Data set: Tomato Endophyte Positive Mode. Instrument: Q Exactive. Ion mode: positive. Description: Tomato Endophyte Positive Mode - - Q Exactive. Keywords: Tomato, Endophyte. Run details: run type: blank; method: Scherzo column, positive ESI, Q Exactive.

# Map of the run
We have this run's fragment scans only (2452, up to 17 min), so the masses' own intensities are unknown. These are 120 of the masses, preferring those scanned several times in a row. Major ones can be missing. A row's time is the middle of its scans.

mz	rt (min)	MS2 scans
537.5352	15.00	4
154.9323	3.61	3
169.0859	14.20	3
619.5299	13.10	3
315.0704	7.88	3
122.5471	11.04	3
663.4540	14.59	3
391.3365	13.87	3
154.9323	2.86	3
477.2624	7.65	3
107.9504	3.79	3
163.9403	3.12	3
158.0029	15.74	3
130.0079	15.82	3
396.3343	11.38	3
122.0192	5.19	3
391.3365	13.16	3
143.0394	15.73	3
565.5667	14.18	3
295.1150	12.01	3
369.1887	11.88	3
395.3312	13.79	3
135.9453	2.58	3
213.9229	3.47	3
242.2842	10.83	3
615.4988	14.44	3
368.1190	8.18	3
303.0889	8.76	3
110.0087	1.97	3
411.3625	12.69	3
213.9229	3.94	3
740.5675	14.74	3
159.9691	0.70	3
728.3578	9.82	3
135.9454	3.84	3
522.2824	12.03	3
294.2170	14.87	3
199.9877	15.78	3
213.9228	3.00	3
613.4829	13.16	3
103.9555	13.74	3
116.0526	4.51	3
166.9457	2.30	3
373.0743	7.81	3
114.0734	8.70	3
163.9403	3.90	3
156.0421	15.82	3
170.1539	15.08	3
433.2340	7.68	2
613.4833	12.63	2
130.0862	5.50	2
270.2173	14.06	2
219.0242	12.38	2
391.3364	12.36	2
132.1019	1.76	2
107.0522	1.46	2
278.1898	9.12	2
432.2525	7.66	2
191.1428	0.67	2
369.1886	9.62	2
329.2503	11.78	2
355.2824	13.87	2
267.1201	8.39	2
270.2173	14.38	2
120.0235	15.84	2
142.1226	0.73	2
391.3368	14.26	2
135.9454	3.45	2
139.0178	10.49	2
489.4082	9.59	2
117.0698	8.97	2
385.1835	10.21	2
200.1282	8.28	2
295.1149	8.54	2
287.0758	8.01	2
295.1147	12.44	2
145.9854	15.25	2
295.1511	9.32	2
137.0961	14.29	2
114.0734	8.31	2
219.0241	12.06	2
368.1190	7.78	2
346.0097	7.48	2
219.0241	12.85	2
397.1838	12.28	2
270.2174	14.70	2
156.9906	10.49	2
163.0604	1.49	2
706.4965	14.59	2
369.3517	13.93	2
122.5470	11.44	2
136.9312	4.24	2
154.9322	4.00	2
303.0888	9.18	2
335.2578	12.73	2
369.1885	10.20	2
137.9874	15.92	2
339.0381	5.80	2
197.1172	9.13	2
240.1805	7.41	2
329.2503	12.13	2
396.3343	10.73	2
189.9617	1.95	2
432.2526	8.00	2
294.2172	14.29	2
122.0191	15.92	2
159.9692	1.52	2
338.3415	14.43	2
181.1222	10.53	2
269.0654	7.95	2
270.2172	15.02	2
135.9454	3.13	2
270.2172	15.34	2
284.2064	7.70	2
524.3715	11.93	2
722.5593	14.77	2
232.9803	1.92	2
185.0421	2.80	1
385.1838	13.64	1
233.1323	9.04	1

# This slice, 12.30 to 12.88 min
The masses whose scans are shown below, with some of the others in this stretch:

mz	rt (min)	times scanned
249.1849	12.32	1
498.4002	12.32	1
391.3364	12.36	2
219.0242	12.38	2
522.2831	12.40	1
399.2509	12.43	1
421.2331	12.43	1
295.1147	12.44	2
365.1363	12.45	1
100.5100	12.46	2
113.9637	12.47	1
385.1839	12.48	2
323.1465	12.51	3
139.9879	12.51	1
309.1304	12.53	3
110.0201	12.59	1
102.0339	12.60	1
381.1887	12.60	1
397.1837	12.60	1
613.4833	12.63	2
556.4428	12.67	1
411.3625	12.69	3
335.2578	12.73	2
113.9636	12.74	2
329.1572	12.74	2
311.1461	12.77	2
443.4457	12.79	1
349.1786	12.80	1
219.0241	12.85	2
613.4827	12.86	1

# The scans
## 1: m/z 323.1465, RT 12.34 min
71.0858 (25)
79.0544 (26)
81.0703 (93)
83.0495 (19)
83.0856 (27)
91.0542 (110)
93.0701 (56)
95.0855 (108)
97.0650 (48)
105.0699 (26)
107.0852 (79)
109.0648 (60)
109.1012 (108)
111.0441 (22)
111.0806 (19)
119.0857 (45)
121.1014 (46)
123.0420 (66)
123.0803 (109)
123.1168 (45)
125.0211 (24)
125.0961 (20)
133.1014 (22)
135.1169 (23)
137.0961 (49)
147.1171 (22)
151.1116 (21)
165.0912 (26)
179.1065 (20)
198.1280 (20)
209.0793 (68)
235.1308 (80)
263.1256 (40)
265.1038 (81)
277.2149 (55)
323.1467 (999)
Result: Ion formula probably C15H24NaO6+.
Fragment ions: 71.0858: C5H11+ | 79.0544: C6H7+ | 81.0703: C6H9+ | 83.0495: C5H7O+ | 83.0856: C6H11+ | 91.0542: C7H7+ | 93.0701: C7H9+ | 95.0855: C7H11+ | 97.0650: C6H9O+ | 105.0699: C8H9+ | 107.0852: C8H11+ | 109.0648: C7H9O+ | 109.1012: C8H13+ | 111.0441: C6H7O2+ | 111.0806: C7H11O+ | 119.0857: C9H11+ | 121.1014: C9H13+ | 123.0420: C5H8NaO2+ | 123.0803: C8H11O+ | 123.1168: C9H15+ | 125.0211: C4H6NaO3+ | 125.0961: C8H13O+ | 133.1014: C10H13+ | 135.1169: C10H15+ | 137.0961: C9H13O+ | 147.1171: C11H15+ | 151.1116: C10H15O+ | 165.0912: C10H13O2+ | 179.1065: C11H15O2+ | 209.0793: C9H14NaO4+ | 235.1308: C12H20NaO3+ loss of C3H4O3 | 263.1256: C13H20NaO4+ loss of C2H4O2 | 323.1467: precursor

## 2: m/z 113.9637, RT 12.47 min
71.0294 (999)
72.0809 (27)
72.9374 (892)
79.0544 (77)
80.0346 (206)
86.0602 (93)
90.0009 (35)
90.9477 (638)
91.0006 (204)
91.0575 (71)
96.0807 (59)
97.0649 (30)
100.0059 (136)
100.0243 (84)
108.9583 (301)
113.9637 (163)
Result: Likely iron adduct ion: FeC2H4NO+.

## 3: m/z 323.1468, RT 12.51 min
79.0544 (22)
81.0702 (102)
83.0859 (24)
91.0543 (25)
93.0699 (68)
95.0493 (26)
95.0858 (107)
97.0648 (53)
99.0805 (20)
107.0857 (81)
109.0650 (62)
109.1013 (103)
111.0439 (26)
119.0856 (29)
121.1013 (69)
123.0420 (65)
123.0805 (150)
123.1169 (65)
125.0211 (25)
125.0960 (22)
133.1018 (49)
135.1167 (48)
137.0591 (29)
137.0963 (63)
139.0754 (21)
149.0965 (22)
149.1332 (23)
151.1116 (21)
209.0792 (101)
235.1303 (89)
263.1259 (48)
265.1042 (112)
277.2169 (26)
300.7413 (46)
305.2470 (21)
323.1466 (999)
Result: Likely formula C15H24O6 ([M+Na]+, ion C15H24NaO6+).
Fragment ions: 79.0544: C6H7+ | 81.0702: C6H9+ | 83.0859: C6H11+ | 91.0543: C7H7+ | 93.0699: C7H9+ | 95.0493: C6H7O+ | 95.0858: C7H11+ | 97.0648: C6H9O+ | 99.0805: C6H11O+ | 107.0857: C8H11+ | 109.0650: C7H9O+ | 109.1013: C8H13+ | 111.0439: C6H7O2+ | 119.0856: C9H11+ | 121.1013: C9H13+ | 123.0420: C5H8NaO2+ | 123.0805: C8H11O+ | 123.1169: C9H15+ | 125.0211: C4H6NaO3+ | 125.0960: C8H13O+ | 133.1018: C10H13+ | 135.1167: C10H15+ | 137.0591: C8H9O2+ | 137.0963: C9H13O+ | 139.0754: C8H11O2+ | 149.0965: C10H13O+ | 149.1332: C11H17+ | 151.1116: C10H15O+ | 209.0792: C9H14NaO4+ | 235.1303: C12H20NaO3+ loss of C3H4O3 | 263.1259: C13H20NaO4+ loss of C2H4O2 | 265.1042: C12H18NaO5+ loss of C3H6O | 323.1466: precursor

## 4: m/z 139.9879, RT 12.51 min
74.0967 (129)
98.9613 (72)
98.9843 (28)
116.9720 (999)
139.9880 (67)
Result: Reads as inorganic or metal-containing ion.

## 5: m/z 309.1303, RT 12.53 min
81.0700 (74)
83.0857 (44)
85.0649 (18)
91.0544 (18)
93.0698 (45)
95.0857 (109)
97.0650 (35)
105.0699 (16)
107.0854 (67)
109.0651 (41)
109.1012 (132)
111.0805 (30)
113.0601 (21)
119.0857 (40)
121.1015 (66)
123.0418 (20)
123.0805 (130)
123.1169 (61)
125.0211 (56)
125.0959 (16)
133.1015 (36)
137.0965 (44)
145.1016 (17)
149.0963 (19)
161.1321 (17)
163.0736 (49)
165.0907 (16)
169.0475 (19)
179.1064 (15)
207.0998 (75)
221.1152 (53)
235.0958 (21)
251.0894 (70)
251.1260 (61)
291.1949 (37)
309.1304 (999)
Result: Ion formula probably C14H22NaO6+. This spectrum alone may not be enough to confirm it.
Fragment ions: 81.0700: C6H9+ | 83.0857: C6H11+ | 85.0649: C5H9O+ | 91.0544: C7H7+ | 93.0698: C7H9+ | 95.0857: C7H11+ | 97.0650: C6H9O+ | 105.0699: C8H9+ | 107.0854: C8H11+ | 109.0651: C7H9O+ | 109.1012: C8H13+ | 111.0805: C7H11O+ | 113.0601: C6H9O2+ | 119.0857: C9H11+ | 121.1015: C9H13+ | 123.0418: C5H8NaO2+ | 123.0805: C8H11O+ | 123.1169: C9H15+ | 125.0211: C4H6NaO3+ | 125.0959: C8H13O+ | 133.1015: C10H13+ | 137.0965: C9H13O+ | 145.1016: C11H13+ | 149.0963: C10H13O+ | 161.1321: C12H17+ | 163.0736: C8H12NaO2+ | 165.0907: C10H13O2+ | 169.0475: C6H10NaO4+ | 179.1064: C11H15O2+ | 207.0998: C10H16NaO3+ | 221.1152: C11H18NaO3+ loss of C3H4O3 | 235.0958: C13H15O4+ | 251.0894: C11H16NaO5+ loss of C3H6O | 251.1260: C12H20NaO4+ loss of C2H2O2 | 309.1304: precursor

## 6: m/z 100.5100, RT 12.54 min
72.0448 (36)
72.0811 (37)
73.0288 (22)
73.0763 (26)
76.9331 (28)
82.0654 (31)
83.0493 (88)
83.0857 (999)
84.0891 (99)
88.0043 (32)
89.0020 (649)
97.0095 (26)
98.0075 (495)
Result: No confident match or formula.

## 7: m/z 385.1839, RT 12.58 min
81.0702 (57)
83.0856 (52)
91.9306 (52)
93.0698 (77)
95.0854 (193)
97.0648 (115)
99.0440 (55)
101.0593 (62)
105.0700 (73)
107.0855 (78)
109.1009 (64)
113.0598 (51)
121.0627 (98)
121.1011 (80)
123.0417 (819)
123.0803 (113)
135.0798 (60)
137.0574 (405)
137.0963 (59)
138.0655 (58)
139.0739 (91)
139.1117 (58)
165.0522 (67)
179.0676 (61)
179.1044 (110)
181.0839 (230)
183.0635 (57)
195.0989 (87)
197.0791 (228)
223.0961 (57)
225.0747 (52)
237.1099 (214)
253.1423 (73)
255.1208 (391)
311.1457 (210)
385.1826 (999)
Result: Ion formula probably C17H30NaO8+. This ion alone may not settle the call.
Fragment ions: 81.0702: C6H9+ | 83.0856: C6H11+ | 93.0698: C7H9+ | 95.0854: C7H11+ | 97.0648: C6H9O+ | 99.0440: C5H7O2+ | 101.0593: C5H9O2+ | 105.0700: C8H9+ | 107.0855: C8H11+ | 109.1009: C8H13+ | 113.0598: C6H9O2+ | 121.0627: C6H10NaO+ | 121.1011: C9H13+ | 123.0417: C5H8NaO2+ | 123.0803: C8H11O+ | 135.0798: C9H11O+ | 137.0574: C6H10NaO2+ | 137.0963: C9H13O+ | 139.0739: C6H12NaO2+ | 139.1117: C9H15O+ | 165.0522: C7H10NaO3+ | 179.0676: C8H12NaO3+ | 179.1044: C9H16NaO2+ | 181.0839: C8H14NaO3+ | 183.0635: C7H12NaO4+ | 195.0989: C9H16NaO3+ | 197.0791: C8H14NaO4+ | 237.1099: C11H18NaO4+ | 255.1208: C11H20NaO5+ | 311.1457: C14H24NaO6+ loss of C3H6O2 | 385.1826: precursor

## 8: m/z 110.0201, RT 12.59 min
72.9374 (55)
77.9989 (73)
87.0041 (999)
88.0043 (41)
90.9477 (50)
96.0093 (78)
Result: Reads as inorganic or metal-containing ion. This scan alone may not settle the call.

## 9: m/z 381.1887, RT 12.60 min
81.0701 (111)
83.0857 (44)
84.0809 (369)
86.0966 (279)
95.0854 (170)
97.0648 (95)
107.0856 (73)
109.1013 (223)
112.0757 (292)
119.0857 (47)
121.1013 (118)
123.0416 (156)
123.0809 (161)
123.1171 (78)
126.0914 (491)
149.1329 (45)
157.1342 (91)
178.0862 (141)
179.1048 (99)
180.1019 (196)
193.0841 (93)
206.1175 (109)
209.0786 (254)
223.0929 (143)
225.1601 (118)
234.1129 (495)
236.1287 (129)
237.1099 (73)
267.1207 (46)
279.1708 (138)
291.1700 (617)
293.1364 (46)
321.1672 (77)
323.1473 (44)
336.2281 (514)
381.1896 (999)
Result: Losses from the precursor: C2H4O2 to 321.1672. Fragments with one fitting formula: 149.1329 C11H17+, 126.0914 C7H12NO+, 123.1171 C9H15+, 123.0809 C8H11O+, 121.1013 C9H13+, 119.0857 C9H11+, 112.0757 C6H10NO+, 109.1013 C8H13+, 107.0856 C8H11+, 97.0648 C6H9O+, 95.0854 C7H11+, 86.0966 C5H12N+, 84.0809 C5H10N+, 83.0857 C6H11+, 81.0701 C6H9+.

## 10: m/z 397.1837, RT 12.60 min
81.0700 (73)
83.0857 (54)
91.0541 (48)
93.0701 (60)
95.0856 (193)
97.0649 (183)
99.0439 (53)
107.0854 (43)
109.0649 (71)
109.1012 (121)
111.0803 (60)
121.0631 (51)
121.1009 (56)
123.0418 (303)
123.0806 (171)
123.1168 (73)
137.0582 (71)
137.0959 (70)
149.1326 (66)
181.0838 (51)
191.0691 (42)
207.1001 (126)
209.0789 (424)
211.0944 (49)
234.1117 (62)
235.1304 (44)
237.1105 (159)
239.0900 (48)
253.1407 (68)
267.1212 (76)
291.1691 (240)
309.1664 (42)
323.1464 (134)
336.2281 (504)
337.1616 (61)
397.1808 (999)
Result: Losses from the precursor: C2H4O2 to 337.1616. Fragments with one fitting formula: 149.1326 C11H17+, 137.0959 C9H13O+, 123.1168 C9H15+, 123.0806 C8H11O+, 121.1009 C9H13+, 111.0803 C7H11O+, 109.1012 C8H13+, 109.0649 C7H9O+, 107.0854 C8H11+, 99.0439 C5H7O2+, 97.0649 C6H9O+, 95.0856 C7H11+, 93.0701 C7H9+, 91.0541 C7H7+, 83.0857 C6H11+, 81.0700 C6H9+.

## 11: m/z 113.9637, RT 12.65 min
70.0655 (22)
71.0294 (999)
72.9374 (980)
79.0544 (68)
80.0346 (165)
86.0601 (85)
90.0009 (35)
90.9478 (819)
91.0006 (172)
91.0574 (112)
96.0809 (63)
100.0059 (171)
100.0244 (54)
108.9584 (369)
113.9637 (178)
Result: Likely iron adduct ion: FeC2H4NO+.

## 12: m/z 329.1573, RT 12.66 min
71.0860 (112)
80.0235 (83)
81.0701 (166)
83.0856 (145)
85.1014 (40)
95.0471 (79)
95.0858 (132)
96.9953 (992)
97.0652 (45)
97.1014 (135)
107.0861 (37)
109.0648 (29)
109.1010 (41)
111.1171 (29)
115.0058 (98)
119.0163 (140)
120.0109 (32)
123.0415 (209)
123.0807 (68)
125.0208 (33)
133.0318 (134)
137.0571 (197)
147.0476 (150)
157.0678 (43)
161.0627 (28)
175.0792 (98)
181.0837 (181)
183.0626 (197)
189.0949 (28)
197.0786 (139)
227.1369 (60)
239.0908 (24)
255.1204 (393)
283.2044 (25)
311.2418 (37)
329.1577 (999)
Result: Ion formula probably C14H26NaO7+. This ion alone may not settle the call.
Fragment ions: 71.0860: C5H11+ | 81.0701: C6H9+ | 83.0856: C6H11+ | 85.1014: C6H13+ | 95.0471: C4H8NaO+ | 95.0858: C7H11+ | 97.0652: C6H9O+ | 97.1014: C7H13+ | 109.1010: C8H13+ | 123.0415: C5H8NaO2+ | 123.0807: C8H11O+ | 137.0571: C6H10NaO2+ | 181.0837: C8H14NaO3+ | 183.0626: C7H12NaO4+ | 197.0786: C8H14NaO4+ | 255.1204: C11H20NaO5+ loss of C3H6O2 | 329.1577: precursor

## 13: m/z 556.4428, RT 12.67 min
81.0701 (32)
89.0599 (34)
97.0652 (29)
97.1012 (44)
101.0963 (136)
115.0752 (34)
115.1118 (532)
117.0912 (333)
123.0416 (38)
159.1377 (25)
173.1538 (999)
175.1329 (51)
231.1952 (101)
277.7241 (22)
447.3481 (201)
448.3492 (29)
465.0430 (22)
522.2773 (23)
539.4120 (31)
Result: Likely formula C28H58O9 ([M+NH4]+, ion C28H62NO9+).
Chance of each structure for C28H58O9 [M+NH4]+: CCCCOCC(C)OCC(C)OCC(C)OCC(C)OCC(C)OCC(C)OCC(C)OCC(C)O: 0.26 | CCCCOC(C)COC(C)COC(C)COC(C)COC(C)COC(C)COC(C)COC(C)CO: 0.06 | not listed: 0.68
Fragment ions: 97.1012: C7H13+ | 101.0963: C6H13O+ | 115.1118: C7H15O+ | 117.0912: C6H13O2+ | 173.1538: C10H21O2+ | 175.1329: C9H19O3+ | 231.1952: C13H27O3+

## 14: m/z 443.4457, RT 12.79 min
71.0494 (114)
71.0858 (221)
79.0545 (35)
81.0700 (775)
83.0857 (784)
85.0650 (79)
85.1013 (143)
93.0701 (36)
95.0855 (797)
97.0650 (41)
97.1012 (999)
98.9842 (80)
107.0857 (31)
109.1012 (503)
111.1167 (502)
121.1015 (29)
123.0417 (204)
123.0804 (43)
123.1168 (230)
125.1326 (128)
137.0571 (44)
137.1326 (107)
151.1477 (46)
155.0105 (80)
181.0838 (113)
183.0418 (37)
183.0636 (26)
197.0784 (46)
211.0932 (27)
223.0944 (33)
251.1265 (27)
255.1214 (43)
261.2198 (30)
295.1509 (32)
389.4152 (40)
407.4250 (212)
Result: Likely formula C28H58O3 ([M+H]+, ion C28H59O3+).
Chance of each structure for C28H58O3 [M+H]+: octacosane-1,10,28-triol, OCCCCCCCCCCCCCCCCCCC(O)CCCCCCCCCO: 0.17 | octacosane-1,3,27-triol, CC(O)CCCCCCCCCCCCCCCCCCCCCCCC(O)CCO: 0.06 | not listed: 0.77
Fragment ions: 71.0494: C4H7O+ | 71.0858: C5H11+ | 81.0700: C6H9+ | 83.0857: C6H11+ | 85.0650: C5H9O+ | 85.1013: C6H13+ | 95.0855: C7H11+ | 97.0650: C6H9O+ | 97.1012: C7H13+ | 109.1012: C8H13+ | 111.1167: C8H15+ | 123.1168: C9H15+ | 125.1326: C9H17+ | 137.1326: C10H17+ | 151.1477: C11H19+ | 407.4250: C28H55O+ loss of 2 H2O

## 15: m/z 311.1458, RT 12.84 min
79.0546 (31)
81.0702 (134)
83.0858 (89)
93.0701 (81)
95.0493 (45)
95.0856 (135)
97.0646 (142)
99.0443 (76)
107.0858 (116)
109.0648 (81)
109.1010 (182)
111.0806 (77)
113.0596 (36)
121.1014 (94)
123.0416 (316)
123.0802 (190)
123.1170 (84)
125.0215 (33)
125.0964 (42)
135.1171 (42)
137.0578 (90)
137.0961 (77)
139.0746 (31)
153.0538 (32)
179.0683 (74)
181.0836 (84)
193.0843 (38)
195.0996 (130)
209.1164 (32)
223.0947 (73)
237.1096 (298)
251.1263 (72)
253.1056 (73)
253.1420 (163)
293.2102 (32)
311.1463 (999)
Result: Ion formula probably C14H24NaO6+. This scan alone may not settle the call.
Fragment ions: 79.0546: C6H7+ | 81.0702: C6H9+ | 83.0858: C6H11+ | 93.0701: C7H9+ | 95.0493: C6H7O+ | 95.0856: C7H11+ | 97.0646: C6H9O+ | 99.0443: C5H7O2+ | 107.0858: C8H11+ | 109.0648: C7H9O+ | 109.1010: C8H13+ | 111.0806: C7H11O+ | 113.0596: C6H9O2+ | 121.1014: C9H13+ | 123.0416: C5H8NaO2+ | 123.0802: C8H11O+ | 123.1170: C9H15+ | 125.0215: C4H6NaO3+ | 125.0964: C8H13O+ | 135.1171: C10H15+ | 137.0578: C6H10NaO2+ | 137.0961: C9H13O+ | 139.0746: C8H11O2+ | 153.0538: C8H9O3+ | 179.0683: C8H12NaO3+ | 181.0836: C8H14NaO3+ | 193.0843: C9H14NaO3+ | 195.0996: C9H16NaO3+ | 209.1164: C12H17O3+ | 223.0947: C10H16NaO4+ loss of C4H8O2 | 237.1096: C11H18NaO4+ loss of C3H6O2 | 251.1263: C12H20NaO4+ loss of C2H4O2 | 253.1056: C11H18NaO5+ loss of C3H6O | 253.1420: C12H22NaO4+ loss of C2H2O2 | 311.1463: precursor

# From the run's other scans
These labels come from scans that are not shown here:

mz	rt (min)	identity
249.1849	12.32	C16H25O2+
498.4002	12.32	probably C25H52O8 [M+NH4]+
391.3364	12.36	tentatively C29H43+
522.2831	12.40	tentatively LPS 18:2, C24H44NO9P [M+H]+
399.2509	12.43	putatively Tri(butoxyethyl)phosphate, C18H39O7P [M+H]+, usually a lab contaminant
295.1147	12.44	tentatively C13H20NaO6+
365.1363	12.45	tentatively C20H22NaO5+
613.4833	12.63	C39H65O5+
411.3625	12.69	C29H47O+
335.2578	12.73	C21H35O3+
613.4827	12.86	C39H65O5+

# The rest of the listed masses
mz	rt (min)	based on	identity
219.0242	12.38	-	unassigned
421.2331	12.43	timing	probably [M+Na]+ of the molecule that gives 399.2509 (putatively Tri(butoxyethyl)phosphate), usually a lab contaminant
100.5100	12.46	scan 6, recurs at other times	unassigned (perhaps background, or a peak's tail)
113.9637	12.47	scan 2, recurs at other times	probably an iron adduct ion (perhaps background, or a peak's tail)
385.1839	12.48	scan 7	tentatively C17H30NaO8+
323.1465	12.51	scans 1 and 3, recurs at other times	probably C15H24O6 [M+Na]+ (perhaps background, or a peak's tail)
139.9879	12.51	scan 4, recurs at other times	probably an inorganic or metal-containing ion (perhaps background, or a peak's tail)
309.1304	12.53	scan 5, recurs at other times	tentatively C14H22NaO6+ (perhaps background, or a peak's tail)
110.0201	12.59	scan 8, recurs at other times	probably an inorganic or metal-containing ion (perhaps background, or a peak's tail)
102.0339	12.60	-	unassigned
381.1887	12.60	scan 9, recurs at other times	unassigned (perhaps background, or a peak's tail)
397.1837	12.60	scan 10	unassigned
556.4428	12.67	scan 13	probably C28H58O9 [M+NH4]+
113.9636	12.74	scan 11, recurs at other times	probably an iron adduct ion (perhaps background, or a peak's tail)
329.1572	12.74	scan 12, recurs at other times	tentatively C14H26NaO7+ (perhaps background, or a peak's tail)
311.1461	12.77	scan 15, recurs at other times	tentatively C14H24NaO6+ (perhaps background, or a peak's tail)
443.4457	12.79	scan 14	probably C28H58O3 [M+H]+
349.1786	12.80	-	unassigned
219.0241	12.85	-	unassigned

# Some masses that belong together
- At 12.43 min, 2 masses probably come from one molecule, putatively Tri(butoxyethyl)phosphate (C18H39O7P), usually a lab contaminant: 399.2509 [M+H]+ and 421.2331 [M+Na]+.